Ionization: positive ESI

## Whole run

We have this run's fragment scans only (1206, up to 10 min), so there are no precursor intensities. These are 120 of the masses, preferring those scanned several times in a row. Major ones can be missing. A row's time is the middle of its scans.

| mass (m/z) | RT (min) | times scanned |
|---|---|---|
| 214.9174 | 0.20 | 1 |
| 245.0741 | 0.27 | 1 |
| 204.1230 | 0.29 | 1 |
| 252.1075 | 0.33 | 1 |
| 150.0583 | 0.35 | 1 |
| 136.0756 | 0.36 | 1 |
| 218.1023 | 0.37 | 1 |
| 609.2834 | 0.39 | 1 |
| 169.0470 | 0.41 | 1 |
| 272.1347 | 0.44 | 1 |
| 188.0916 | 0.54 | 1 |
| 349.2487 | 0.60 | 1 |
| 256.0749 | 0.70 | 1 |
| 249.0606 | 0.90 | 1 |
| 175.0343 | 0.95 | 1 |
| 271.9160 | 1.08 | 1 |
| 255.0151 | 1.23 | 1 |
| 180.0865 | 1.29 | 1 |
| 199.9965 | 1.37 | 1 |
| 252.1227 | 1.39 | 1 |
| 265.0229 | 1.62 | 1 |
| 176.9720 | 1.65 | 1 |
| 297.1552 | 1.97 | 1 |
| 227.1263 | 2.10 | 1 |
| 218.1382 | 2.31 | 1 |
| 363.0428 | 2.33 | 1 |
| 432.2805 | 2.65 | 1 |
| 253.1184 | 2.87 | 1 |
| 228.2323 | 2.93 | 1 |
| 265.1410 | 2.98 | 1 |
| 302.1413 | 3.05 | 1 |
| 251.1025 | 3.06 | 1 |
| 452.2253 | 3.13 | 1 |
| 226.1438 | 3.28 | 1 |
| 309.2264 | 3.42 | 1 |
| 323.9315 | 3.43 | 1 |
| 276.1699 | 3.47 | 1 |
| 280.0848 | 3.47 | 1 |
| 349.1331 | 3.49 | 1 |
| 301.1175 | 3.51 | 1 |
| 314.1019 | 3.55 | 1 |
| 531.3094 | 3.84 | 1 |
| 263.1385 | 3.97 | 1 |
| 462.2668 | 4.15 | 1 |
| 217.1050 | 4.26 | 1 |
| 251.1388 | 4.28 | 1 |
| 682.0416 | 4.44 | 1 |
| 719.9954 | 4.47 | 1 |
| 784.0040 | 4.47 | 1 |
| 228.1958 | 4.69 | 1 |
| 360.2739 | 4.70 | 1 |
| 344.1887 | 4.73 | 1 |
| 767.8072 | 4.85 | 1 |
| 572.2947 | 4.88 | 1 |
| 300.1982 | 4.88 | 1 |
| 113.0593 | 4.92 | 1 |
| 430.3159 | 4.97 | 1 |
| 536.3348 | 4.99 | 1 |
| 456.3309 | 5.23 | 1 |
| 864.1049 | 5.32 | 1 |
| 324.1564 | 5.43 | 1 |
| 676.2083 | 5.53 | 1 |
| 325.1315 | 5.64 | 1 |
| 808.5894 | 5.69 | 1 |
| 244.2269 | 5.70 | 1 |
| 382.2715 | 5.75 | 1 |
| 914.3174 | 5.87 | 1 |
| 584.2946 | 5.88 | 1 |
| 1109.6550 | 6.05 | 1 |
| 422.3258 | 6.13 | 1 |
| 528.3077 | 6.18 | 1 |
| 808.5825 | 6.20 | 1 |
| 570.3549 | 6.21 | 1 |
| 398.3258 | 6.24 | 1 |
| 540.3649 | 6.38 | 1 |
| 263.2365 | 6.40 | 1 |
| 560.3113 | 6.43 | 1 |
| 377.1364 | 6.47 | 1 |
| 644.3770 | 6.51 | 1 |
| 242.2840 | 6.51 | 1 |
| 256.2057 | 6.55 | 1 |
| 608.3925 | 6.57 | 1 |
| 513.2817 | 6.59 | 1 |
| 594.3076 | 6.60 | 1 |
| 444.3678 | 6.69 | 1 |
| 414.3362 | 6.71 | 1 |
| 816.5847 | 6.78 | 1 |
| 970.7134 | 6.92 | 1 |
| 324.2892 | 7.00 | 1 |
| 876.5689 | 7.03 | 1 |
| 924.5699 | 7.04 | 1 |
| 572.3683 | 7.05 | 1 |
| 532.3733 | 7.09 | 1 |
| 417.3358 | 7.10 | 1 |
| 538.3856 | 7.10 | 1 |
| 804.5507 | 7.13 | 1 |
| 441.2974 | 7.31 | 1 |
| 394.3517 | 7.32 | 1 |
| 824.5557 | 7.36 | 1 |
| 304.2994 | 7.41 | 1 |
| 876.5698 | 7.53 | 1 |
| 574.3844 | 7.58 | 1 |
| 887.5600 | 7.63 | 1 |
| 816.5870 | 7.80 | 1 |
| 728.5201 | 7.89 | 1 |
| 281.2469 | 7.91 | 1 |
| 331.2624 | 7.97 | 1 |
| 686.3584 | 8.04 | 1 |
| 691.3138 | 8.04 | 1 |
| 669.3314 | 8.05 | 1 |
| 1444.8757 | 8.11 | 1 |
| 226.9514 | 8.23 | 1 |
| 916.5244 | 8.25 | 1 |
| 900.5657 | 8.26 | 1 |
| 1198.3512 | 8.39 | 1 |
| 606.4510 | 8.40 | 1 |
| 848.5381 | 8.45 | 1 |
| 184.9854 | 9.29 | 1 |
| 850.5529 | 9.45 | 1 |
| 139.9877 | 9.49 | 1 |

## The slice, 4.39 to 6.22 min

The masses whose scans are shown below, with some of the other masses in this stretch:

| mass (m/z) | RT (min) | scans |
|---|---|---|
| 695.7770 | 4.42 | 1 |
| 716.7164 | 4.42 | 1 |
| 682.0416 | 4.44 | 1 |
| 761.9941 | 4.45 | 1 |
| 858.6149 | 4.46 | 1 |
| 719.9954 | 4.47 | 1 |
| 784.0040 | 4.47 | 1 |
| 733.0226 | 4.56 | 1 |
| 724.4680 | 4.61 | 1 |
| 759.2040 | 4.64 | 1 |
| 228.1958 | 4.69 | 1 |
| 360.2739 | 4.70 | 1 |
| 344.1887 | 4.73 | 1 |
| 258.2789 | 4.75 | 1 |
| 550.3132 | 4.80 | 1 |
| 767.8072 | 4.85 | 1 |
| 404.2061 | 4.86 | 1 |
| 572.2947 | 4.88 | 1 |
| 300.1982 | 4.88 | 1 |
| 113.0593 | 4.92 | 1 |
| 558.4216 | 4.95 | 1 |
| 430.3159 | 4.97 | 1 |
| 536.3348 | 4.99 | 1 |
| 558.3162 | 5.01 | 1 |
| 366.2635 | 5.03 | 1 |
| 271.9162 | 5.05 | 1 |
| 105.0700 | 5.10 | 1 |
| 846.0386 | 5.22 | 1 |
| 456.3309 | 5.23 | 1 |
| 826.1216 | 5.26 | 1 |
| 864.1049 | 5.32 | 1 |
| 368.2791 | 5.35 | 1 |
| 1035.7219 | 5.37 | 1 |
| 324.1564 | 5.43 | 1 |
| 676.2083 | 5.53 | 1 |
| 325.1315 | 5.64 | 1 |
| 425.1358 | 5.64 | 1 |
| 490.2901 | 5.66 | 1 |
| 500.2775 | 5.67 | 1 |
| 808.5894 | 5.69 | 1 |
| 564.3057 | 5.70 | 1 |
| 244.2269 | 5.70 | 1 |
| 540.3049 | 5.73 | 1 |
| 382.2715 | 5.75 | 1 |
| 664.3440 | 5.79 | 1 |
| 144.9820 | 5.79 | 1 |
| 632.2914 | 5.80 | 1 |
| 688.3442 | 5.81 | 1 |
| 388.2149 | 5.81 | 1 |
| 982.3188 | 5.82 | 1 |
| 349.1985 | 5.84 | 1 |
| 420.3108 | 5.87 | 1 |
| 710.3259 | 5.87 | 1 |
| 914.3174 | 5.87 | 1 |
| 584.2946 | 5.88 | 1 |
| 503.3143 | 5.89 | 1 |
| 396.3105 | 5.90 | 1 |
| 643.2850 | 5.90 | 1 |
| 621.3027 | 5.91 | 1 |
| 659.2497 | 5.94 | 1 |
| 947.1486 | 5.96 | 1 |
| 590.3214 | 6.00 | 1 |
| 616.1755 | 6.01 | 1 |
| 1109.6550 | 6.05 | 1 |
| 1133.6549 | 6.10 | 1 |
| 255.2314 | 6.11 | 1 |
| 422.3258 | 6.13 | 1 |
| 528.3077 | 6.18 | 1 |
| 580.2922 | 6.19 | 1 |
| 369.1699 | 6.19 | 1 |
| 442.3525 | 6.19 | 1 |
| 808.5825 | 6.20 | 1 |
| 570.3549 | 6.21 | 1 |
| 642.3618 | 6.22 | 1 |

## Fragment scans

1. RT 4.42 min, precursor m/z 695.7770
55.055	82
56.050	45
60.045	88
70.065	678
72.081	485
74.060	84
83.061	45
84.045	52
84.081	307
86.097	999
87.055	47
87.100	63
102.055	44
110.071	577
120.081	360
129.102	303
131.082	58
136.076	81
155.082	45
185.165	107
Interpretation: By mass alone: 136.076 C8H10NO+, 131.082 C5H11N2O2+, 129.102 C6H13N2O+, 120.081 C8H10N+, 110.071 C5H8N3+, 86.097 C5H12N+, 84.081 C5H10N+, 84.045 C4H6NO+, 74.060 C3H8NO+, 72.081 C4H10N+, 70.065 C4H8N+, 60.045 C2H6NO+, 55.055 C4H7+.

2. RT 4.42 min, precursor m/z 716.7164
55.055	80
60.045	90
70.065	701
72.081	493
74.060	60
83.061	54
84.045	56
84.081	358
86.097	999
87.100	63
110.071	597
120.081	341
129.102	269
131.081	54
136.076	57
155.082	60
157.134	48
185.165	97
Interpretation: By mass alone: 155.082 C7H11N2O2+, 136.076 C8H10NO+, 131.081 C5H11N2O2+, 129.102 C6H13N2O+, 120.081 C8H10N+, 110.071 C5H8N3+, 86.097 C5H12N+, 84.081 C5H10N+, 84.045 C4H6NO+, 83.061 C4H7N2+, 74.060 C3H8NO+, 72.081 C4H10N+, 70.065 C4H8N+, 60.045 C2H6NO+, 55.055 C4H7+.

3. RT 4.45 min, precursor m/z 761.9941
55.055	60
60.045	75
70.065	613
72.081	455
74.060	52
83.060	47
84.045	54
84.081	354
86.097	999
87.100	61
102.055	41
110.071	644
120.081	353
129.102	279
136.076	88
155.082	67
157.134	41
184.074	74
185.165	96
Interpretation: By mass alone: 155.082 C7H11N2O2+, 136.076 C8H10NO+, 129.102 C6H13N2O+, 120.081 C8H10N+, 110.071 C5H8N3+, 86.097 C5H12N+, 84.081 C5H10N+, 84.045 C4H6NO+, 74.060 C3H8NO+, 72.081 C4H10N+, 70.065 C4H8N+, 60.045 C2H6NO+, 55.055 C4H7+.

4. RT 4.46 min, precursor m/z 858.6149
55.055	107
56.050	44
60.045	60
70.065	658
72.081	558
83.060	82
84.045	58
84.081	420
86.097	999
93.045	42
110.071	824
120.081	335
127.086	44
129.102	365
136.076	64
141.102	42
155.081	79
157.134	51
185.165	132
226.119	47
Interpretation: By mass alone: 157.134 C8H17N2O+, 155.081 C7H11N2O2+, 136.076 C8H10NO+, 129.102 C6H13N2O+, 120.081 C8H10N+, 110.071 C5H8N3+, 86.097 C5H12N+, 84.081 C5H10N+, 84.045 C4H6NO+, 83.060 C4H7N2+, 72.081 C4H10N+, 70.065 C4H8N+, 60.045 C2H6NO+, 55.055 C4H7+.

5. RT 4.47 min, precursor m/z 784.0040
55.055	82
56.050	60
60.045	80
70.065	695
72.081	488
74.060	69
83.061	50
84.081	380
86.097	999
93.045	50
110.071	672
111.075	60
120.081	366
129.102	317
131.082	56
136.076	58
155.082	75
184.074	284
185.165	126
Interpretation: By mass alone: 155.082 C7H11N2O2+, 136.076 C8H10NO+, 131.082 C5H11N2O2+, 129.102 C6H13N2O+, 120.081 C8H10N+, 110.071 C5H8N3+, 93.045 C5H5N2+, 86.097 C5H12N+, 84.081 C5H10N+, 74.060 C3H8NO+, 72.081 C4H10N+, 70.065 C4H8N+, 60.045 C2H6NO+, 56.050 C3H6N+, 55.055 C4H7+.

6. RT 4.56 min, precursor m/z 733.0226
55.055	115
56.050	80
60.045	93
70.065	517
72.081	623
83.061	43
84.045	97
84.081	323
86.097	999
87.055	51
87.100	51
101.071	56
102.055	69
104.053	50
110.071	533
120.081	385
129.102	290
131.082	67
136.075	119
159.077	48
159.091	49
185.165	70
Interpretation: By mass alone: 136.075 C8H10NO+, 131.082 C5H11N2O2+, 129.102 C6H13N2O+, 120.081 C8H10N+, 110.071 C5H8N3+, 102.055 C4H8NO2+, 101.071 C4H9N2O+, 87.055 C3H7N2O+, 86.097 C5H12N+, 84.081 C5H10N+, 84.045 C4H6NO+, 72.081 C4H10N+, 70.065 C4H8N+, 60.045 C2H6NO+, 56.050 C3H6N+, 55.055 C4H7+.

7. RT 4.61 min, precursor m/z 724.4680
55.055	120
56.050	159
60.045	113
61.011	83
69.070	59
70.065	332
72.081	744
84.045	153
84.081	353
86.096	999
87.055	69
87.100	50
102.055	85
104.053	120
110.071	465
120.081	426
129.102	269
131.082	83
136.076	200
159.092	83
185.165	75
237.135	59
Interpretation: By mass alone: 159.092 C10H11N2+, 136.076 C8H10NO+, 131.082 C5H11N2O2+, 129.102 C6H13N2O+, 120.081 C8H10N+, 110.071 C5H8N3+, 102.055 C4H8NO2+, 87.055 C3H7N2O+, 86.096 C5H12N+, 84.081 C5H10N+, 84.045 C4H6NO+, 72.081 C4H10N+, 70.065 C4H8N+, 69.070 C5H9+, 60.045 C2H6NO+, 56.050 C3H6N+, 55.055 C4H7+. Ranked ion formulas (unconfirmed): C45H62N3O5+, score 0.17.

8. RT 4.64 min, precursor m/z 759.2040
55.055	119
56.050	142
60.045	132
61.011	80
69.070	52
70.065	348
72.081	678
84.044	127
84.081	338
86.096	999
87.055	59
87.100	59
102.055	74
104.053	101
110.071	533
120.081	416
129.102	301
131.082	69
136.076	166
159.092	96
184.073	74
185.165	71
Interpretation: By mass alone: 159.092 C10H11N2+, 136.076 C8H10NO+, 131.082 C5H11N2O2+, 129.102 C6H13N2O+, 120.081 C8H10N+, 110.071 C5H8N3+, 102.055 C4H8NO2+, 87.055 C3H7N2O+, 86.096 C5H12N+, 84.081 C5H10N+, 84.044 C4H6NO+, 72.081 C4H10N+, 70.065 C4H8N+, 69.070 C5H9+, 60.045 C2H6NO+, 56.050 C3H6N+, 55.055 C4H7+.

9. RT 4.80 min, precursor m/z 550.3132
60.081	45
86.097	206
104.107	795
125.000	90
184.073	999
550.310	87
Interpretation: Ion formula C26H49NO9P+; adduct and structure open. Confidence 0.93. Likely class: Glycerophospholipids.
Fragment ions:
60.081 = C3H10N+
86.097 = C5H12N+
104.107 = C5H14NO+
125.000 = C2H6O4P+
184.073 = C5H15NO4P+
550.310 = C26H49NO9P+ precursor

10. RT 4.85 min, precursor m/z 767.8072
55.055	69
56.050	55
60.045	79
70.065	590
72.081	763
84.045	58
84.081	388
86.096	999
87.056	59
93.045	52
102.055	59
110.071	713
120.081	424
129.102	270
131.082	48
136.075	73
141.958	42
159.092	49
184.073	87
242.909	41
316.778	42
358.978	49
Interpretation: By mass alone: 136.075 C8H10NO+, 129.102 C6H13N2O+, 120.081 C8H10N+, 110.071 C5H8N3+, 102.055 C4H8NO2+, 93.045 C5H5N2+, 87.056 C3H7N2O+, 86.096 C5H12N+, 84.081 C5H10N+, 84.045 C4H6NO+, 72.081 C4H10N+, 70.065 C4H8N+, 60.045 C2H6NO+, 56.050 C3H6N+, 55.055 C4H7+.

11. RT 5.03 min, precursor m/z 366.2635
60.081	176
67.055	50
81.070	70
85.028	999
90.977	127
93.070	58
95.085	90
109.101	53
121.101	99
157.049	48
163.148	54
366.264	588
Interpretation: acylcarnitine; CAR 14:3; C21H35NO4; [M+H]+.
Fragment ions:
60.081 = C3H10N+
67.055 = C5H7+
81.070 = C6H9+
85.028 = C4H5O2+
93.070 = C7H9+
95.085 = C7H11+
109.101 = C8H13+
121.101 = C9H13+
157.049 = C7H9O4+
163.148 = C12H19+
366.264 = C21H36NO4+ precursor

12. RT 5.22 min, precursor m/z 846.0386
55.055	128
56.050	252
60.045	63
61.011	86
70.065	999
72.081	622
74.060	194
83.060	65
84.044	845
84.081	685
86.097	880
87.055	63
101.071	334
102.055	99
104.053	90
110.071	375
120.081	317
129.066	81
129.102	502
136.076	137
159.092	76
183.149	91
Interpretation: By mass alone: 159.092 C10H11N2+, 136.076 C8H10NO+, 129.102 C6H13N2O+, 129.066 C5H9N2O2+, 120.081 C8H10N+, 110.071 C5H8N3+, 102.055 C4H8NO2+, 101.071 C4H9N2O+, 87.055 C3H7N2O+, 86.097 C5H12N+, 84.081 C5H10N+, 84.044 C4H6NO+, 83.060 C4H7N2+, 74.060 C3H8NO+, 72.081 C4H10N+, 70.065 C4H8N+, 60.045 C2H6NO+, 56.050 C3H6N+, 55.055 C4H7+.

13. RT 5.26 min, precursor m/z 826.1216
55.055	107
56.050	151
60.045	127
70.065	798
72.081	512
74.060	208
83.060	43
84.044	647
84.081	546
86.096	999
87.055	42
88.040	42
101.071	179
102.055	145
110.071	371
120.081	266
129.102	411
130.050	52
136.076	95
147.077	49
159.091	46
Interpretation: By mass alone: 136.076 C8H10NO+, 130.050 C5H8NO3+, 129.102 C6H13N2O+, 120.081 C8H10N+, 110.071 C5H8N3+, 102.055 C4H8NO2+, 101.071 C4H9N2O+, 86.096 C5H12N+, 84.081 C5H10N+, 84.044 C4H6NO+, 74.060 C3H8NO+, 72.081 C4H10N+, 70.065 C4H8N+, 60.045 C2H6NO+, 56.050 C3H6N+, 55.055 C4H7+.

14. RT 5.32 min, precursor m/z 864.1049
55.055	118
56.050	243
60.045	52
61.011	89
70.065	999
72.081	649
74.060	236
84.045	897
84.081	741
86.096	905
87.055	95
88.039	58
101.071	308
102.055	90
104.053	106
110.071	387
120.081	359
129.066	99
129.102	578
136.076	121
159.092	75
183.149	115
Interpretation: By mass alone: 159.092 C10H11N2+, 136.076 C8H10NO+, 129.102 C6H13N2O+, 129.066 C5H9N2O2+, 120.081 C8H10N+, 110.071 C5H8N3+, 102.055 C4H8NO2+, 101.071 C4H9N2O+, 88.039 C3H6NO2+, 87.055 C3H7N2O+, 86.096 C5H12N+, 84.081 C5H10N+, 84.045 C4H6NO+, 74.060 C3H8NO+, 72.081 C4H10N+, 70.065 C4H8N+, 60.045 C2H6NO+, 56.050 C3H6N+, 55.055 C4H7+.

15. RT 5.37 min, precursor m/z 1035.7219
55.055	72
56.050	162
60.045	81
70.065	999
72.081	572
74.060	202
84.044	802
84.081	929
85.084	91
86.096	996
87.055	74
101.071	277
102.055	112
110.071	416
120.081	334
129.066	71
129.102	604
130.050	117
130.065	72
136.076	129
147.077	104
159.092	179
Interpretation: By mass alone: 159.092 C10H11N2+, 147.077 C5H11N2O3+, 136.076 C8H10NO+, 130.065 C9H8N+, 130.050 C5H8NO3+, 129.102 C6H13N2O+, 129.066 C5H9N2O2+, 120.081 C8H10N+, 110.071 C5H8N3+, 102.055 C4H8NO2+, 101.071 C4H9N2O+, 87.055 C3H7N2O+, 86.096 C5H12N+, 84.081 C5H10N+, 84.044 C4H6NO+, 74.060 C3H8NO+, 72.081 C4H10N+, 70.065 C4H8N+, 60.045 C2H6NO+, 56.050 C3H6N+, 55.055 C4H7+.

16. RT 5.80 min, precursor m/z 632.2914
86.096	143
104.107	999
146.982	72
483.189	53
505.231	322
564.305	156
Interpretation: By mass alone: 104.107 C5H14NO+, 86.096 C5H12N+.

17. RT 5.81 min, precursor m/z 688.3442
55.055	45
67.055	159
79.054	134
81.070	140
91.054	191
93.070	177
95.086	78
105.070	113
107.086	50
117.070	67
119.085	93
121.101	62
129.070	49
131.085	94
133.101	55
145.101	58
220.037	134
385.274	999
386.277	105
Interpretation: Best ion formula, uncertain: C33H55NO12P+. Confidence 0.69.
Fragment ions:
55.055 = C4H7+
67.055 = C5H7+
79.054 = C6H7+
81.070 = C6H9+
91.054 = C7H7+
93.070 = C7H9+
95.086 = C7H11+
105.070 = C8H9+
107.086 = C8H11+
117.070 = C9H9+
119.085 = C9H11+
121.101 = C9H13+
129.070 = C10H9+
131.085 = C10H11+
133.101 = C10H13+
145.101 = C11H13+
220.037 = C7H11NO5P+
385.274 = C25H37O3+
Chance of each structure for C33H54NO12P [M+H]+:
CCC=CCC=CCC=CCC=CCC=CCC=CCCC(=O)OC(CO)COP(=O)(O)OCCNCC1(O)OCC(O)C(O)C1O, p=0.30
CCC=CCC=CCC=CCC=CCC=CCC=CCCC(=O)OCC(O)COP(=O)(O)OCCNCC1(O)OCC(O)C(O)C1O, p=0.20
not listed, p=0.50

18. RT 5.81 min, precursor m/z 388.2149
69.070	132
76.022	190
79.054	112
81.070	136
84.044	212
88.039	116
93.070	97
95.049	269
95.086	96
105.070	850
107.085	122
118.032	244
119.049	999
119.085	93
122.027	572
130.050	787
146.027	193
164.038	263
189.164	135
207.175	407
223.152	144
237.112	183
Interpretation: Ion C19H34NO5S+, likely [M+H]+ of C19H33NO5S; structure open. Confidence 0.83. Likely class: Carboxylic acids and derivatives. A better scan would help confirm this.
Fragment ions:
69.070 = C5H9+
76.022 = C2H6NS+
79.054 = C6H7+
81.070 = C6H9+
84.044 = C4H6NO+
88.039 = C3H6NO2+
93.070 = C7H9+
95.049 = C6H7O+
95.086 = C7H11+
105.070 = C8H9+
107.085 = C8H11+
118.032 = C4H8NOS+
119.049 = C8H7O+
119.085 = C9H11+
122.027 = C3H8NO2S+
130.050 = C5H8NO3+
146.027 = C5H8NO2S+
164.038 = C5H10NO3S+
189.164 = C14H21+
207.175 = C14H23O+
223.152 = C14H23S+
237.112 = C13H17O4+
Chance of each structure for C19H33NO5S [M+H]+:
CCCCCCCCCC=CC(CC(=O)O)SCC(NC(C)=O)C(=O)O (in silico), p=0.07
CCCCCCCCCC1CC(SCC(NC(C)=O)C(=O)O)CC(=O)O1 (in silico), p=0.03
not listed, p=0.90

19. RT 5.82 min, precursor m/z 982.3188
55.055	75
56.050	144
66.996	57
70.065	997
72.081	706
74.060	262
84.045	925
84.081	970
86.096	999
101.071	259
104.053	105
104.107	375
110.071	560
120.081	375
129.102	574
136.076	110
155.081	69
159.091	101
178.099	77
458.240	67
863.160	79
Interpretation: By mass alone: 159.091 C10H11N2+, 155.081 C7H11N2O2+, 136.076 C8H10NO+, 129.102 C6H13N2O+, 120.081 C8H10N+, 110.071 C5H8N3+, 104.107 C5H14NO+, 101.071 C4H9N2O+, 86.096 C5H12N+, 84.081 C5H10N+, 84.045 C4H6NO+, 74.060 C3H8NO+, 72.081 C4H10N+, 70.065 C4H8N+, 56.050 C3H6N+, 55.055 C4H7+.

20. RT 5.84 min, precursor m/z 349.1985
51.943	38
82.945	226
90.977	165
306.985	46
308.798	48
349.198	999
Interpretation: Best ion formula, uncertain: C18H30NaO5+. May be an in-source fragment.

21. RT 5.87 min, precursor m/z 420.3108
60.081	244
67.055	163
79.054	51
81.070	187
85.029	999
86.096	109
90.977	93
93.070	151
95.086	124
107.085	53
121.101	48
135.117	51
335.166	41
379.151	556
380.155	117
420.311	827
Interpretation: A weak lead: CAR 18:4, C25H41NO4, [M+H]+. Confidence 0.51.
Fragment ions:
60.081 = C3H10N+
67.055 = C5H7+
79.054 = C6H7+
81.070 = C6H9+
85.029 = C4H5O2+
86.096 = C5H12N+
93.070 = C7H9+
95.086 = C7H11+
107.085 = C8H11+
121.101 = C9H13+
135.117 = C10H15+
420.311 = C25H42NO4+ precursor

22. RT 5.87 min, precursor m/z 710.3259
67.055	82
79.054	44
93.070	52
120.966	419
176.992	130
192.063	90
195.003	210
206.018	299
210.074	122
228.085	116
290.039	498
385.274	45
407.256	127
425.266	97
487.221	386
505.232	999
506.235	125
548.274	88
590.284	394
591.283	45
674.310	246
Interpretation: Ion C33H54NNaO12P+, likely [M+Na]+ of C33H54NO12P; structure open. Confidence 0.88. Likely class: Glycerophospholipids.
Fragment ions:
67.055 = C5H7+
79.054 = C6H7+
93.070 = C7H9+
176.992 = C3H7NaO5P+
192.063 = C8H11NNaO3+
195.003 = C3H9NaO6P+
206.018 = C4H10NNaO5P+
210.074 = C8H13NNaO4+
228.085 = C8H15NNaO5+
290.039 = C8H14NNaO7P+
385.274 = C25H37O3+
487.221 = C25H37NaO6P+
505.232 = C25H39NaO7P+
548.274 = C27H44NNaO7P+
590.284 = C29H46NNaO8P+
Chance of each structure for C33H54NO12P [M+Na]+:
CCC=CCC=CCC=CCC=CCC=CCC=CCCC(=O)OCC(O)COP(=O)(O)OCCNCC1(O)OCC(O)C(O)C1O, p=0.07
CCC=CCC=CCC=CCC=CCC=CCC=CCCC(=O)OC(CO)COP(=O)(O)OCCNCC1(O)OCC(O)C(O)C1O, p=0.06
not listed, p=0.87

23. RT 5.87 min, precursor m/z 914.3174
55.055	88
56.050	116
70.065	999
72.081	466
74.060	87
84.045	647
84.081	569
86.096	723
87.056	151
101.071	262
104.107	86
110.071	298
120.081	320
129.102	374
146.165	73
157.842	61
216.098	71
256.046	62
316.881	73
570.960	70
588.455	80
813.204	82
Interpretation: By mass alone: 146.165 C7H20N3+, 129.102 C6H13N2O+, 120.081 C8H10N+, 110.071 C5H8N3+, 104.107 C5H14NO+, 101.071 C4H9N2O+, 87.056 C3H7N2O+, 86.096 C5H12N+, 84.081 C5H10N+, 84.045 C4H6NO+, 74.060 C3H8NO+, 72.081 C4H10N+, 70.065 C4H8N+, 56.050 C3H6N+, 55.055 C4H7+.

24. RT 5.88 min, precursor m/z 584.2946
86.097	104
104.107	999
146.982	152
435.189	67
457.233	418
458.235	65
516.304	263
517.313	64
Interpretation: By mass alone: 104.107 C5H14NO+, 86.097 C5H12N+.

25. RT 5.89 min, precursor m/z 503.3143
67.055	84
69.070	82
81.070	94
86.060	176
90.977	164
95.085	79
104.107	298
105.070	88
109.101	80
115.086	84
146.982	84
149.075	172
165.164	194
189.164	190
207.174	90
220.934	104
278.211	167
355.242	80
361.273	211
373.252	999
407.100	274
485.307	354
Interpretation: Best ion formula, uncertain: C25H47N2O6S+. The call may need more than this one scan. Confidence 0.60.
Fragment ions:
67.055 = C5H7+
69.070 = C5H9+
81.070 = C6H9+
86.060 = C4H8NO+
95.085 = C7H11+
104.107 = C5H14NO+
105.070 = C8H9+
109.101 = C8H13+
115.086 = C5H11N2O+
149.075 = C5H13N2OS+
165.164 = C12H21+
189.164 = C14H21+
207.174 = C14H23O+
278.211 = C17H28NO2+
355.242 = C19H35N2O2S+
361.273 = C23H37O3+
373.252 = C19H37N2O3S+
Chance of each structure for C25H43NO6S [M+NH4]+:
CC(CC(=O)NCCS(=O)(=O)O)C1CCC2C3C(O)CC4CC(O)CCC4(C)C3CCC12C, p=0.33
CC(CC(=O)NCCS(=O)(=O)O)C1CCC2C1C(C)CC1C2C(O)CC2CC(O)CCC21C, p=0.04
not listed, p=0.63

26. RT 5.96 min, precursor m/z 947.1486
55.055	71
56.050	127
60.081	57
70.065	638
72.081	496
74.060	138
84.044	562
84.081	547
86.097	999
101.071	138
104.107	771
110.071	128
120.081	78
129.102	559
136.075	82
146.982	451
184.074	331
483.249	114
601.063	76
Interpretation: By mass alone: 136.075 C8H10NO+, 120.081 C8H10N+, 110.071 C5H8N3+, 104.107 C5H14NO+, 101.071 C4H9N2O+, 86.097 C5H12N+, 84.081 C5H10N+, 84.044 C4H6NO+, 74.060 C3H8NO+, 72.081 C4H10N+, 70.065 C4H8N+, 60.081 C3H10N+, 56.050 C3H6N+, 55.055 C4H7+.

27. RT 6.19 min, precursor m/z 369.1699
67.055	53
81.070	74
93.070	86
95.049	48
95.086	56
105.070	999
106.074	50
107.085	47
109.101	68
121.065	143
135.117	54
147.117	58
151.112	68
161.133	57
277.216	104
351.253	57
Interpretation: Ion formula C22H25O5+; adduct and structure open. Confidence 0.97.
Fragment ions:
67.055 = C5H7+
81.070 = C6H9+
93.070 = C7H9+
95.049 = C6H7O+
95.086 = C7H11+
105.070 = C8H9+
107.085 = C8H11+
109.101 = C8H13+
121.065 = C8H9O+
135.117 = C10H15+
147.117 = C11H15+
151.112 = C10H15O+
161.133 = C12H17+
Chance of each structure for C22H24O5 [M+H]+:
Cc1ccc(C2OCC3OC4COC(c5ccc(C)cc5)OC4C3O2)cc1 (in silico), p=0.07
Cc1ccc(COC2COC3C(OC(=O)c4ccc(C)cc4)COC23)cc1, p=0.06
Cc1ccc(C2OCC3OCC4OC(c5ccc(C)cc5)OC4C3O2)cc1 (in silico), p=0.03
not listed, p=0.84

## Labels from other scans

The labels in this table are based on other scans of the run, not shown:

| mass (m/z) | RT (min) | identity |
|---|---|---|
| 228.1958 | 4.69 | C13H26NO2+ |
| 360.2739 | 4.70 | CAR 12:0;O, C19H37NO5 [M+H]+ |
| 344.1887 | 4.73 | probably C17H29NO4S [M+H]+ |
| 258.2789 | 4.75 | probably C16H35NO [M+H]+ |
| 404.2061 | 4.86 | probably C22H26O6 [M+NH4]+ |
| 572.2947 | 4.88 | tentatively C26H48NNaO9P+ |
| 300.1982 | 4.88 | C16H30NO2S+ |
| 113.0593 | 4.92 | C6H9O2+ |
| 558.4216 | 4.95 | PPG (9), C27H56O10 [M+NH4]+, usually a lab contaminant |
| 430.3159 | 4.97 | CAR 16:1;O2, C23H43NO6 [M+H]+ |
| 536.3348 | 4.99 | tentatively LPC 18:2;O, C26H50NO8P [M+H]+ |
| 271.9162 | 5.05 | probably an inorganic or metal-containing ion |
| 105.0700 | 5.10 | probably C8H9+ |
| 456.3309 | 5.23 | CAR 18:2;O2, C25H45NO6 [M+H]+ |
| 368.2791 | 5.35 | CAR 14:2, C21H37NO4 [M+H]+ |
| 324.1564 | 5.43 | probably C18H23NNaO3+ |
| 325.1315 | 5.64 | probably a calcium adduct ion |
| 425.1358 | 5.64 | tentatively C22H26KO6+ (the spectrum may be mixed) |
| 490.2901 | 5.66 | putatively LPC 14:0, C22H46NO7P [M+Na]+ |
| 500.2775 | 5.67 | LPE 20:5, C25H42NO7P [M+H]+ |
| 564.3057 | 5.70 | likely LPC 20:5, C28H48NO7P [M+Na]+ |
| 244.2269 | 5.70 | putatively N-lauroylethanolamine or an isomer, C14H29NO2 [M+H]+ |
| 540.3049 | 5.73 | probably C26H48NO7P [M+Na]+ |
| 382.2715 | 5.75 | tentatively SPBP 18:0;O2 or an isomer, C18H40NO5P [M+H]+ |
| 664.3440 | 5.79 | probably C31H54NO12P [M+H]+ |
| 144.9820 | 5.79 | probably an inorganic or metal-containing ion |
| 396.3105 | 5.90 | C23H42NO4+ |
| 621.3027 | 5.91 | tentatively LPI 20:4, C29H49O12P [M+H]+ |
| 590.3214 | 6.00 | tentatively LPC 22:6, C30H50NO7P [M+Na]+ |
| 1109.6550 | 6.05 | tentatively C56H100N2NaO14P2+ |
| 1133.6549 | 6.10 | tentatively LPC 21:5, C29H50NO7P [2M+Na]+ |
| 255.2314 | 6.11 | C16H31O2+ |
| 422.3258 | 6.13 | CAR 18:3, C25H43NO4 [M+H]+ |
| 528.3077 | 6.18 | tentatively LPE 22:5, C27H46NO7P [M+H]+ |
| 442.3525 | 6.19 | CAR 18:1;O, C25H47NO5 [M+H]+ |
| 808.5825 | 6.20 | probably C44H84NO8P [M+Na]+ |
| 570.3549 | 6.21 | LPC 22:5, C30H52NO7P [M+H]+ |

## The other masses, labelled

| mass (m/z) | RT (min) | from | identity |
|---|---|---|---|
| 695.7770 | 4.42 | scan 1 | no label |
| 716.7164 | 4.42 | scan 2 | no label |
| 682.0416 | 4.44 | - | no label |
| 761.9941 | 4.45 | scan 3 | no label |
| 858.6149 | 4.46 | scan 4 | no label |
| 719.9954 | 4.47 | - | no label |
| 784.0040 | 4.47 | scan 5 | no label |
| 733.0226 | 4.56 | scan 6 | no label |
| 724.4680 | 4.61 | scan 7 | no label |
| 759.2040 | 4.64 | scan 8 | no label |
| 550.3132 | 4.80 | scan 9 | C26H49NO9P+ |
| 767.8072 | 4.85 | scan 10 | no label |
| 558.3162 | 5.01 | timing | probably [M+Na]+ of the molecule that gives 536.3348 (tentatively LPC 18:2;O) |
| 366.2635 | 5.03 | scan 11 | CAR 14:3, C21H35NO4 [M+H]+ |
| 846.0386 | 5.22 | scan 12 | no label |
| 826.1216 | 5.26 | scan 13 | no label |
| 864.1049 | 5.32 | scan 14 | no label |
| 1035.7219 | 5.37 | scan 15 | no label |
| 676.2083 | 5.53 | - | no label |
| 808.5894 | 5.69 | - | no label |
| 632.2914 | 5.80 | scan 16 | no label |
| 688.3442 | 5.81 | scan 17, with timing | probably [M+H]+ of the molecule that gives 710.3259 (C33H54NO12P) |
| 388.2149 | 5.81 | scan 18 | probably C19H33NO5S [M+H]+ |
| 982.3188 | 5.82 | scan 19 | no label |
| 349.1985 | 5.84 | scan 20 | tentatively C18H30NaO5+ |
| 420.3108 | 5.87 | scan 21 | tentatively CAR 18:4, C25H41NO4 [M+H]+ |
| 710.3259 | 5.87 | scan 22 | probably C33H54NO12P [M+Na]+ |
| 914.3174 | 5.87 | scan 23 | no label |
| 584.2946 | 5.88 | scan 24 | no label |
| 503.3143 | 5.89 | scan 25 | tentatively C25H47N2O6S+ |
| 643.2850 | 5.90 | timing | probably [M+Na]+ of the molecule that gives 621.3027 (tentatively LPI 20:4) |
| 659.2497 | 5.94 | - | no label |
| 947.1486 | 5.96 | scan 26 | no label |
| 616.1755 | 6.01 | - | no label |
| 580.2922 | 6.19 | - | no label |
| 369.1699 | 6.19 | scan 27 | C22H25O5+ |
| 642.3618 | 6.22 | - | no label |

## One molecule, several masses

- At 4.99 min, 2 masses probably come from one molecule, tentatively LPC 18:2;O (C26H50NO8P): 536.3348 [M+H]+ and 558.3162 [M+Na]+.
- At 5.87 min, 2 masses probably come from one molecule, C33H54NO12P: 710.3259 [M+Na]+ and 688.3442 [M+H]+.
- At 5.91 min, 2 masses probably come from one molecule, tentatively LPI 20:4 (C29H49O12P): 621.3027 [M+H]+ and 643.2850 [M+Na]+.